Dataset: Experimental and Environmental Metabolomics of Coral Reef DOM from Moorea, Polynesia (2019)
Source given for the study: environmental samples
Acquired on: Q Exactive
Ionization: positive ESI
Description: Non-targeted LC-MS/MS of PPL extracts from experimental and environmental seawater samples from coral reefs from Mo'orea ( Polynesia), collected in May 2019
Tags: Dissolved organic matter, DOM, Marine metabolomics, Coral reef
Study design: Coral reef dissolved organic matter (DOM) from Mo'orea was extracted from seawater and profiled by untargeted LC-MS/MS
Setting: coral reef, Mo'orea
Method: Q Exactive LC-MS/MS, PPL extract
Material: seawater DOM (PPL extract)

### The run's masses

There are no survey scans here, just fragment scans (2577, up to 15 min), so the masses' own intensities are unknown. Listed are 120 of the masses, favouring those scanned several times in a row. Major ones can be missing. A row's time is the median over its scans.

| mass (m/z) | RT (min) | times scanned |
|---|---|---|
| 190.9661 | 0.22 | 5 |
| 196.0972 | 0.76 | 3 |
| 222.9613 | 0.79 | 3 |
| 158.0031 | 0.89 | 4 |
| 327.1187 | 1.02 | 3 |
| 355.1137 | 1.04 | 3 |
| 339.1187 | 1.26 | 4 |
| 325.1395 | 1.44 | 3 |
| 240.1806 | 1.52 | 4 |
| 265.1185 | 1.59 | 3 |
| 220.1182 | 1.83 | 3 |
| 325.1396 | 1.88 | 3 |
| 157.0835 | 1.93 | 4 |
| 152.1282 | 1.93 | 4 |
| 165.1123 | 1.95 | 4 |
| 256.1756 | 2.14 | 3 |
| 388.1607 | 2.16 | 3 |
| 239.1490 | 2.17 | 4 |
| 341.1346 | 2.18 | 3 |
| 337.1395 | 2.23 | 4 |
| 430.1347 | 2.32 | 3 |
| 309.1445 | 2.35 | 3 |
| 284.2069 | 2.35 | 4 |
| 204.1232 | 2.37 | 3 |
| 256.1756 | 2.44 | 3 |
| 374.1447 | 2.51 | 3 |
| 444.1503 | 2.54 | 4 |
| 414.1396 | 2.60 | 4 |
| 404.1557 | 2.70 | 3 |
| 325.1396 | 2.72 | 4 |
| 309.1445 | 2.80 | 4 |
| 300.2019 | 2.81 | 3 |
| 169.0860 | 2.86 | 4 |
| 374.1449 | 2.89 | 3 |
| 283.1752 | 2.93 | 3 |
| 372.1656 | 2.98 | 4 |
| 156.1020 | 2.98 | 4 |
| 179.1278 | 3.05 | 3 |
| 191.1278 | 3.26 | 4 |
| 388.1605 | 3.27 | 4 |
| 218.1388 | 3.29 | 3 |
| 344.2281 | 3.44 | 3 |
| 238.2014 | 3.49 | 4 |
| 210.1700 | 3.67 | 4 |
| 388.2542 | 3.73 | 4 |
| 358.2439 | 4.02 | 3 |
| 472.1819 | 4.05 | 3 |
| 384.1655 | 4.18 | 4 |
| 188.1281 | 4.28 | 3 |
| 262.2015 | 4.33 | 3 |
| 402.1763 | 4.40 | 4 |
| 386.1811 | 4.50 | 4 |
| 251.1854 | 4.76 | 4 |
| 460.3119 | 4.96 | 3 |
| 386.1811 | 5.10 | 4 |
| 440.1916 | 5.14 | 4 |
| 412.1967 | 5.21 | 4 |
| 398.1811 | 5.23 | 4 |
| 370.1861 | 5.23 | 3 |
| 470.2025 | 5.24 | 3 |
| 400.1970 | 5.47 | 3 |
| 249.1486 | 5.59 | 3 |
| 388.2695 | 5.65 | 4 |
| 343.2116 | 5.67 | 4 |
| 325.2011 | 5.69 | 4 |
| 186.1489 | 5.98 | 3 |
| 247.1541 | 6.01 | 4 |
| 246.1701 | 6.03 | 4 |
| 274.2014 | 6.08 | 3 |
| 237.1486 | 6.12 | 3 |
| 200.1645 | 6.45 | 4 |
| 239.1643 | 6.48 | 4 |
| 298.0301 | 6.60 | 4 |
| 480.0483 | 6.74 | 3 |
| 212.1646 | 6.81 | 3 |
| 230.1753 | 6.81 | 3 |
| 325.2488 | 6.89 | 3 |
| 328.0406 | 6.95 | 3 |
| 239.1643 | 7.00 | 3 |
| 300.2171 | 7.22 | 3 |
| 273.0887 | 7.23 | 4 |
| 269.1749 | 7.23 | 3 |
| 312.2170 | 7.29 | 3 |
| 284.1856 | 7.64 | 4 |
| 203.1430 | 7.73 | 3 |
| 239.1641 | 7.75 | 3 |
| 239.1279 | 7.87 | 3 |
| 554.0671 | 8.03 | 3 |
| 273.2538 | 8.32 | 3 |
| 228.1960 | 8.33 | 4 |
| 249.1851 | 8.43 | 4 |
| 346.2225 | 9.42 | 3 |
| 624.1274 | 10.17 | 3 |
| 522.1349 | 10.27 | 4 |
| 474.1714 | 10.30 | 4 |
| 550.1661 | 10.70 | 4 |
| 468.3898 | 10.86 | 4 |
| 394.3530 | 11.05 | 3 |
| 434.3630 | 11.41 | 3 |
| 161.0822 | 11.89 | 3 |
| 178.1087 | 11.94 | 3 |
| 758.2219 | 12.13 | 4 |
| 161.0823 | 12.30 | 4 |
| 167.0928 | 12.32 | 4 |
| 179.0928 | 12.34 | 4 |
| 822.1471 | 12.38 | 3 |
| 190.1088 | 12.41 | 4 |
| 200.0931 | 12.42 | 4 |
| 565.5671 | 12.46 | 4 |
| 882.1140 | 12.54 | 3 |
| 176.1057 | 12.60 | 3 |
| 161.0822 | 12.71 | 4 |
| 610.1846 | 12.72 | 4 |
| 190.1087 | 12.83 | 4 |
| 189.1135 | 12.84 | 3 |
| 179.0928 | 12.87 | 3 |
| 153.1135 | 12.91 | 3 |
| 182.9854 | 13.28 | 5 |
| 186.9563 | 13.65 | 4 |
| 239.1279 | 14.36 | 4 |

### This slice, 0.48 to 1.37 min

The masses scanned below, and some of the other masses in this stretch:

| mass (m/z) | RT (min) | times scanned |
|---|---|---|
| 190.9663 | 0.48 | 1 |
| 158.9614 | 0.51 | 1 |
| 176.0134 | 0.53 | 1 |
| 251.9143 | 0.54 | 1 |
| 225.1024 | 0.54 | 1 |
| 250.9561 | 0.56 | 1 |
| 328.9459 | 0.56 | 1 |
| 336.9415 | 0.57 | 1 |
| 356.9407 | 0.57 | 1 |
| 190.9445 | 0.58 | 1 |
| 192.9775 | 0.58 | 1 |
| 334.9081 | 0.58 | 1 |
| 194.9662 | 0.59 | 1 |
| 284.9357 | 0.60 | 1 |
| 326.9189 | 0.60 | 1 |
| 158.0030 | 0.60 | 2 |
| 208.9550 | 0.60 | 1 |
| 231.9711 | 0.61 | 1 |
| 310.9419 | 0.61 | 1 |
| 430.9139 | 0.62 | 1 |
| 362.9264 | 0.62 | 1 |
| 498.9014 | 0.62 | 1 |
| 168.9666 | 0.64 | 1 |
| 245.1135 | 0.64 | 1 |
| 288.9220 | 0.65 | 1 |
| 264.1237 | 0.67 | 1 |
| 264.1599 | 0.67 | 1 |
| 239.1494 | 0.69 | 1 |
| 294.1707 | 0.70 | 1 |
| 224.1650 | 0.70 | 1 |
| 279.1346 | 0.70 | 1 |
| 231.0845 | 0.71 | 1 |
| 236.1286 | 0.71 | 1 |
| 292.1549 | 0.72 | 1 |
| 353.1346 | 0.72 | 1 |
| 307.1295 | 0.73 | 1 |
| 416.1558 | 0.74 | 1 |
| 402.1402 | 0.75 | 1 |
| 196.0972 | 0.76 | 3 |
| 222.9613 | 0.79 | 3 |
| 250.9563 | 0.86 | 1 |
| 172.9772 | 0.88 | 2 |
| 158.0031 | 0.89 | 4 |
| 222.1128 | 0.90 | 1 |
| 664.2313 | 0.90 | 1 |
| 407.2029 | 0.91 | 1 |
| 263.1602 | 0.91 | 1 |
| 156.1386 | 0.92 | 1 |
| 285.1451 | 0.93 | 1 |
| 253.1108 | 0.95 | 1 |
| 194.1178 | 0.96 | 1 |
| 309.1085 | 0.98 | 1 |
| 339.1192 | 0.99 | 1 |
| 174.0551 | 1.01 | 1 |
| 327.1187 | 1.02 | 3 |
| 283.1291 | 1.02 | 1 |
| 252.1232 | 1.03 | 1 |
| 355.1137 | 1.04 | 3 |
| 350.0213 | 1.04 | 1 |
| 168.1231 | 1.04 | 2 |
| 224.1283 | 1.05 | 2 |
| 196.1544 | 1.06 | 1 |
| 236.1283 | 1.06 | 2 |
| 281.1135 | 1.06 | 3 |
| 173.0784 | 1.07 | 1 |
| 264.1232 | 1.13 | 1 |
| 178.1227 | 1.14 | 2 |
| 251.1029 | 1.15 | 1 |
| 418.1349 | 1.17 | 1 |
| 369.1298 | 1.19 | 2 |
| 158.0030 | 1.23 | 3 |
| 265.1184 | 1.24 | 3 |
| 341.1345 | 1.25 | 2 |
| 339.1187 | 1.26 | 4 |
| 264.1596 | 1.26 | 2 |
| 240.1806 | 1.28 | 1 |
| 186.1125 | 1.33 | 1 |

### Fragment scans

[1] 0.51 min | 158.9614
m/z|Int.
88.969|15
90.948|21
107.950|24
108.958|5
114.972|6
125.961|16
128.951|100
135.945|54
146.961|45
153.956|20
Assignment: Reads as salt cluster ion. Estimated probability 0.80.

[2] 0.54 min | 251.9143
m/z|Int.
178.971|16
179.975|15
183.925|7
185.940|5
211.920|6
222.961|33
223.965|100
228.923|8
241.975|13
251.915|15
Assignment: Reads as inorganic or metal-containing ion. Estimated probability 0.80.

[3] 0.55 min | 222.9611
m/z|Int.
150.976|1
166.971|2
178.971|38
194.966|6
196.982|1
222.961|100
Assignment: Reads as inorganic or metal-containing ion. Estimated probability 0.80.

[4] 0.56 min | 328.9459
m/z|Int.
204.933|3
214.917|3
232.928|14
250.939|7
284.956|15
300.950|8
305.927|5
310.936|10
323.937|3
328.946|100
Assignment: Reads as inorganic or metal-containing ion. Estimated probability 0.80.

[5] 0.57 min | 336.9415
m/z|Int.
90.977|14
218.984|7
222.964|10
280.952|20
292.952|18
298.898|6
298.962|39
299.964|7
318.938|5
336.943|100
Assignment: Reads as inorganic or metal-containing ion. Estimated probability 0.80.

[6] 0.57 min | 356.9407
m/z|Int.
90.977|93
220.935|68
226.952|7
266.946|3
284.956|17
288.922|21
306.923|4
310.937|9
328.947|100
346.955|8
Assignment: Reads as inorganic or metal-containing ion. Estimated probability 0.80.

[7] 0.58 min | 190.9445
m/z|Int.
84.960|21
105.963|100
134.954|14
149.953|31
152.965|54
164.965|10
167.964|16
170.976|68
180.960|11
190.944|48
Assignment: Reads as inorganic or metal-containing ion. Estimated probability 0.80.

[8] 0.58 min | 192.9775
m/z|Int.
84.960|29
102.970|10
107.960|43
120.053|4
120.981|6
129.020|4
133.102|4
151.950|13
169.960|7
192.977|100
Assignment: Probably not a sample metabolite as such: calcium adduct ion, CaC3H4N3O3Na+. Estimated probability 0.76.

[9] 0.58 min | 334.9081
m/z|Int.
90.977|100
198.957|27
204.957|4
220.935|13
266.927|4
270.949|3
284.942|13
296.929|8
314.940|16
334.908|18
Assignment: Reads as inorganic or metal-containing ion. Estimated probability 0.80.

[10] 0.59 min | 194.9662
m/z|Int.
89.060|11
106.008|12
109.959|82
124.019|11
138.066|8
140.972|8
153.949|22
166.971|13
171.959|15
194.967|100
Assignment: Reads as inorganic or metal-containing ion. This scan alone may not settle the call. Estimated probability 0.78.

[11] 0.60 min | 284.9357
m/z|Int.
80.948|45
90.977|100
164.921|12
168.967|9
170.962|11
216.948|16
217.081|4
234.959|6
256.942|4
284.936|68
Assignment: Reads as inorganic or metal-containing ion. Estimated probability 0.80.

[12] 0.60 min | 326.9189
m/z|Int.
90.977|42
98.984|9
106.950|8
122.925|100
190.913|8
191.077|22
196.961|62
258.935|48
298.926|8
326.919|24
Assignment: Reads as inorganic or metal-containing ion. Estimated probability 0.80.

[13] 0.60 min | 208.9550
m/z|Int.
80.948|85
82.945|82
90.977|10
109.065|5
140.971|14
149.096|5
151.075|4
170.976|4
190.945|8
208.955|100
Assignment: Reads as inorganic or metal-containing ion. Estimated probability 0.80.

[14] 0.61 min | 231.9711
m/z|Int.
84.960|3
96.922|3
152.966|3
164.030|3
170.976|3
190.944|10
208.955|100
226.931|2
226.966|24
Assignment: Reads as inorganic or metal-containing ion. Estimated probability 0.80.

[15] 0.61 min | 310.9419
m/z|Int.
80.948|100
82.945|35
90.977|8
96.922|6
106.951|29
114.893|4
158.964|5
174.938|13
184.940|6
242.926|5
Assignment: Reads as inorganic or metal-containing ion. Estimated probability 0.80.

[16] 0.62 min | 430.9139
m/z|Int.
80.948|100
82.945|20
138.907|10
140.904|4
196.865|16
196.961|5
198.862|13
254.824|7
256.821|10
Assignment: Reads as salt cluster ion. Estimated probability 0.80.

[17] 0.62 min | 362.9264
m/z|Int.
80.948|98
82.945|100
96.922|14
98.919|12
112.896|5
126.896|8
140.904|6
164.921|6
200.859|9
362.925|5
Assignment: Reads as salt cluster ion. Estimated probability 0.80.

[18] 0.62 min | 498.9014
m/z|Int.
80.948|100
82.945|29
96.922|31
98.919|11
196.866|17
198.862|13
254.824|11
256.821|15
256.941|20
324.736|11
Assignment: Reads as salt cluster ion. Estimated probability 0.80.

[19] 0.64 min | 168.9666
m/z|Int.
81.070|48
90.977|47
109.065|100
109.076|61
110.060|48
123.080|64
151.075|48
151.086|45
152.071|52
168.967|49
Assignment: No annotation.

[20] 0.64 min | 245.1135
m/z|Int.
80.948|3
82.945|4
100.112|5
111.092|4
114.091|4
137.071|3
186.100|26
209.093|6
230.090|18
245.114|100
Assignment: Ion C10H17N2O5+, likely [M+H]+ of C10H16N2O5; structure open. Estimated probability 0.97. Class: Carboxylic acids and derivatives.
Annotated peaks:
  100.112: C6H14N+
  111.092: C6H11N2+
  114.091: C6H12NO+
  137.071: C7H9N2O+
  209.093: C10H13N2O3+
  230.090: C9H14N2O5+•
  245.114: precursor

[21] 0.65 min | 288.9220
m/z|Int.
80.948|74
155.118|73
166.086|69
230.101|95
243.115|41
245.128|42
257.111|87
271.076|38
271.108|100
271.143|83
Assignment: Reads as inorganic or metal-containing ion. This scan alone may not settle the call. Estimated probability 0.78.

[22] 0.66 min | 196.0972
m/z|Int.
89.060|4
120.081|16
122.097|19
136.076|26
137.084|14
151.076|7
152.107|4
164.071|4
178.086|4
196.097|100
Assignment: The ion is C10H14NO3+. Estimated probability 0.97.
Annotated peaks:
  89.060: C4H9O2+
  120.081: C8H10N+
  122.097: C8H12N+
  136.076: C8H10NO+
  137.084: C8H11NO+•
  151.076: C9H11O2+
  152.107: C9H14NO+
  164.071: C9H10NO2+
  178.086: C10H12NO2+
  196.097: precursor

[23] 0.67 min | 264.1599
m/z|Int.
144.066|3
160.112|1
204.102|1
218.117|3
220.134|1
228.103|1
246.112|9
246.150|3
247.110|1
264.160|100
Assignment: The ion is C15H22NO3+. Estimated probability 0.95.
Annotated peaks:
  144.066: C6H10NO3+
  160.112: C11H14N+
  204.102: C12H14NO2+
  218.117: C13H16NO2+
  220.134: C13H18NO2+
  246.150: C15H20NO2+
  264.160: precursor

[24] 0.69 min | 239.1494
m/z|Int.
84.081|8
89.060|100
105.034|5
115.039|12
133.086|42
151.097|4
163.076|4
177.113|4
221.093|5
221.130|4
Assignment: [M+H]+ of C10H22O6, probably pentaethylene glycol, OCCOCCOCCOCCOCCO. Estimated probability 0.84. Class: Organooxygen compounds.
Annotated peaks:
  89.060: C4H9O2+ (*CCOCCO)
  105.034: C7H5O+
  115.039: C5H7O3+
  133.086: C6H13O3+ (*CCOCCOCCO)
Structure candidates for C10H22O6 [M+H]+, most likely first:
  pentaethylene glycol, OCCOCCOCCOCCOCCO (84%)
  none of these (16%)

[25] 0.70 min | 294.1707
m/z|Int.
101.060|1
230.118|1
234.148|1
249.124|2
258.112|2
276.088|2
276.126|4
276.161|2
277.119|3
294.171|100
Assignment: The ion is C16H24NO4+. This scan alone may not settle the call.

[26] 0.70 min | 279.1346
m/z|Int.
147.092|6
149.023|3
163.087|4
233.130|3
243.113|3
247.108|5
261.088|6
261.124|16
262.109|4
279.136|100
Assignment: Ion C14H19N2O4+, likely [M+H]+ of C14H18N2O4; structure open. Estimated probability 0.85.
Annotated peaks:
  147.092: C9H11N2+
  149.023: C8H5O3+
  163.087: C9H11N2O+
  243.113: C14H15N2O2+
  247.108: C13H15N2O3+
  261.124: C14H17N2O3+
  279.136: precursor

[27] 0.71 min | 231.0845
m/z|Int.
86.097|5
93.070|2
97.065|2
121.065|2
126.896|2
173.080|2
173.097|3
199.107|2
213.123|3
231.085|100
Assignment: Small ions: 93.070 C7H9+.

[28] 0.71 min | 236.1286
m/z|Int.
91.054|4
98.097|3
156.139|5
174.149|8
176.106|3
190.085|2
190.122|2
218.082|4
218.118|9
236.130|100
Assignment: Precursor loses H2O to 218.118, CH2O2 to 190.122. Small ions: 174.149 C9H20NO2+, 156.139 C9H18NO+, 98.097 C6H12N+, 91.054 C7H7+. Possible markers: 91.054 (benzyl or tropylium).

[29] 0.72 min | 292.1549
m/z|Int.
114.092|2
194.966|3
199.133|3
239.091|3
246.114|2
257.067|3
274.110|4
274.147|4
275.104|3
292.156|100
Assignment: The ion is C16H22NO4+. This scan alone may not settle the call.

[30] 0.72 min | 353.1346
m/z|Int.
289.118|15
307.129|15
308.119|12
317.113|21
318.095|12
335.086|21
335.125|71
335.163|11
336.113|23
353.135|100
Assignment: Tentative composition C16H21N2O7+. Estimated probability 0.60.
Annotated peaks:
  289.118: C15H17N2O4+
  307.129: C15H19N2O5+
  317.113: C16H17N2O5+
  335.125: C16H19N2O6+
  353.135: precursor

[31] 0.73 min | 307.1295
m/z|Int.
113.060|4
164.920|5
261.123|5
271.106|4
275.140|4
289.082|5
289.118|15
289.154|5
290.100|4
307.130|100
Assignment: The ion is C15H19N2O5+. This scan alone may not settle the call. Estimated probability 0.95.
Annotated peaks:
  113.060: C6H9O2+
  261.123: C14H17N2O3+
  289.118: C15H17N2O4+
  307.130: precursor

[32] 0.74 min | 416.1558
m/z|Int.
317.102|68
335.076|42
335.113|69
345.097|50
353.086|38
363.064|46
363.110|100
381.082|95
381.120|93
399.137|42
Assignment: Ion C18H26NO10+, likely [M+NH4]+ of C18H22O10; structure open. Estimated probability 0.98.
Annotated peaks:
  317.102: C17H17O6+
  335.076: C16H15O8+
  335.113: C17H19O7+
  345.097: C18H17O7+
  353.086: C16H17O9+

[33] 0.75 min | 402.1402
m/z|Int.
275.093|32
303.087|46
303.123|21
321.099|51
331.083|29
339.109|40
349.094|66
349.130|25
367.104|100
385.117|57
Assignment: The ion is C17H24NO10+. This scan alone may not settle the call.

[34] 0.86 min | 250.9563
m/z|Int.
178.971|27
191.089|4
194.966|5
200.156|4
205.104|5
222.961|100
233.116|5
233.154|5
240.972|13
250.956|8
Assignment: Reads as inorganic or metal-containing ion. This scan alone may not settle the call. Estimated probability 0.78.

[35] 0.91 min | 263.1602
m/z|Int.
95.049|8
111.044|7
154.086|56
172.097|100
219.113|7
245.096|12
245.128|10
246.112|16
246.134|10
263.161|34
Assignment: Precursor loses NH3 to 246.134, C3H9NO2 to 172.097. Ranked ion formulas (unconfirmed): C11H23N2O5+ 0.89. If right, neutral C11H22N2O5, [M+H]+. If C11H23N2O5+: fragment formulas: 246.134 C11H20NO5+, 172.097 C8H14NO3+, 154.086 C8H12NO2+, 111.044 C6H7O2+, 95.049 C6H7O+.

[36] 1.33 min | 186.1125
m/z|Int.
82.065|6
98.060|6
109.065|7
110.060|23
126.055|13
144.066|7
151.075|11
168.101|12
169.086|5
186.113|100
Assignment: Ion C9H16NO3+, likely [M+H]+ of C9H15NO3; structure open. Estimated probability 0.85.
Annotated peaks:
  82.065: C5H8N+
  98.060: C5H8NO+
  109.065: C7H9O+
  110.060: C6H8NO+
  126.055: C6H8NO2+
  144.066: C6H10NO3+
  151.075: C9H11O2+
  169.086: C9H13O3+
  186.113: precursor

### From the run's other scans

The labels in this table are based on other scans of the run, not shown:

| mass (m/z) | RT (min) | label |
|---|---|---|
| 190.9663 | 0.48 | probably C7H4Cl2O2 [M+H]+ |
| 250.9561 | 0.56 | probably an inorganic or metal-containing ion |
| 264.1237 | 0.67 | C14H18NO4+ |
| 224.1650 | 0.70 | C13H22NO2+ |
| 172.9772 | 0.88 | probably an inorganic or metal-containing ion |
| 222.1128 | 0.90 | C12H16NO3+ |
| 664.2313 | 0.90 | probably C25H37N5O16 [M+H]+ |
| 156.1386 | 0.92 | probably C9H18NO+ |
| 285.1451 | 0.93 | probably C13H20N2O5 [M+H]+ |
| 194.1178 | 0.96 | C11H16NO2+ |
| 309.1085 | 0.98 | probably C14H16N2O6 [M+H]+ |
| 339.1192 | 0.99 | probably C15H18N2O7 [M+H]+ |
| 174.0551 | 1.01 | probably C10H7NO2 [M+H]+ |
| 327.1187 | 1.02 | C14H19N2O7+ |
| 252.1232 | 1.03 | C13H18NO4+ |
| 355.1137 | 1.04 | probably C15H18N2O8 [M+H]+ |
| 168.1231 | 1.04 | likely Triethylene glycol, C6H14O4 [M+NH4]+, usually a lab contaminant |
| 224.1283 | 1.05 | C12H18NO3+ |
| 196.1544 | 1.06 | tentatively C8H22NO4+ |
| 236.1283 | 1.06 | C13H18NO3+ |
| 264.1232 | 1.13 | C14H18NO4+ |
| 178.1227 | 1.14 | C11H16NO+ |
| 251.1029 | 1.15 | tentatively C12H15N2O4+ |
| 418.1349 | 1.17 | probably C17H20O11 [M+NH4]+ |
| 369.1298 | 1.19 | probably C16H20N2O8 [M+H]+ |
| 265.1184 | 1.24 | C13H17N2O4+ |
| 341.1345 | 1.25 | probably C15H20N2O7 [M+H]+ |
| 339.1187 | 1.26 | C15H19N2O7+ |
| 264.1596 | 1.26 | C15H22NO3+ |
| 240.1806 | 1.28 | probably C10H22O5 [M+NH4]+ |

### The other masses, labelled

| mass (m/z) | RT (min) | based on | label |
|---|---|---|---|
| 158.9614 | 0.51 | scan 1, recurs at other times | probably a salt cluster ion (perhaps background, or a peak's tail) |
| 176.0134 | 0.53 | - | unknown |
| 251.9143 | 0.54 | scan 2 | probably an inorganic or metal-containing ion |
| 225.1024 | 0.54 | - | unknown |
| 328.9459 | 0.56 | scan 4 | probably an inorganic or metal-containing ion |
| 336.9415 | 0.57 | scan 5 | probably an inorganic or metal-containing ion |
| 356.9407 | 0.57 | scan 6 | probably an inorganic or metal-containing ion |
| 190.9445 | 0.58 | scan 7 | probably an inorganic or metal-containing ion |
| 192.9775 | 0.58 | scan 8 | probably a calcium adduct ion |
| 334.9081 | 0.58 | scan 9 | probably an inorganic or metal-containing ion |
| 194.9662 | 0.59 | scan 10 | probably an inorganic or metal-containing ion |
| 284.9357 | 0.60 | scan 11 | probably an inorganic or metal-containing ion |
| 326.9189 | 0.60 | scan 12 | probably an inorganic or metal-containing ion |
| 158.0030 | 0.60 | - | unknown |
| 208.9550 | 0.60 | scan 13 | probably an inorganic or metal-containing ion |
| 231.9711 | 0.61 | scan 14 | probably an inorganic or metal-containing ion |
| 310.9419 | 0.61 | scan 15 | probably an inorganic or metal-containing ion |
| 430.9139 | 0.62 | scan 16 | probably a salt cluster ion |
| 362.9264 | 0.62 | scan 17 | probably a salt cluster ion |
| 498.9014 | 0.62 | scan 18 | probably a salt cluster ion |
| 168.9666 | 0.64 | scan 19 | unknown |
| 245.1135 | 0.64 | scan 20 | probably C10H16N2O5 [M+H]+ |
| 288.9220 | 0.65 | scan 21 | probably an inorganic or metal-containing ion |
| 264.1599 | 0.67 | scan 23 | C15H22NO3+ |
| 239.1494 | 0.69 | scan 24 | likely pentaethylene glycol, C10H22O6 [M+H]+, usually a lab contaminant |
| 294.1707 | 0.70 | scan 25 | probably C16H24NO4+ |
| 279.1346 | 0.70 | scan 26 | probably C14H18N2O4 [M+H]+ |
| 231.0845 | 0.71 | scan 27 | unknown |
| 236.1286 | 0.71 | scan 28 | unknown |
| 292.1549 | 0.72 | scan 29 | probably C16H22NO4+ |
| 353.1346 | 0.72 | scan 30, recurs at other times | tentatively C16H21N2O7+ (perhaps background, or a peak's tail) |
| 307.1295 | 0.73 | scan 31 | probably C15H19N2O5+ |
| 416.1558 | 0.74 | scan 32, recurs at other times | probably C18H22O10 [M+NH4]+ (perhaps background, or a peak's tail) |
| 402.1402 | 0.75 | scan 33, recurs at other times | probably C17H24NO10+ (perhaps background, or a peak's tail) |
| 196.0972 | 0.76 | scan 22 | C10H14NO3+ |
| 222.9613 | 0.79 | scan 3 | probably an inorganic or metal-containing ion |
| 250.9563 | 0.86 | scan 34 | probably an inorganic or metal-containing ion |
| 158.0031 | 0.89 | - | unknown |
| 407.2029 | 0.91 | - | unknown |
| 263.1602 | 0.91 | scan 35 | unknown |
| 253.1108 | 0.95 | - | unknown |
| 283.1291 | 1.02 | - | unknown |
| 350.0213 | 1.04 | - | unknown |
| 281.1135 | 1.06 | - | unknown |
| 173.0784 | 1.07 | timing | probably [M+Na]+ of the molecule that gives 168.1231 (likely Triethylene glycol), usually a lab contaminant |
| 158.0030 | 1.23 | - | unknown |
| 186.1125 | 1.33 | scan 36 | probably C9H15NO3 [M+H]+ |

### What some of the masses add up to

- At 1.04 min, 2 masses probably come from one molecule, likely Triethylene glycol (C6H14O4), usually a lab contaminant: 168.1231 [M+NH4]+ and 173.0784 [M+Na]+.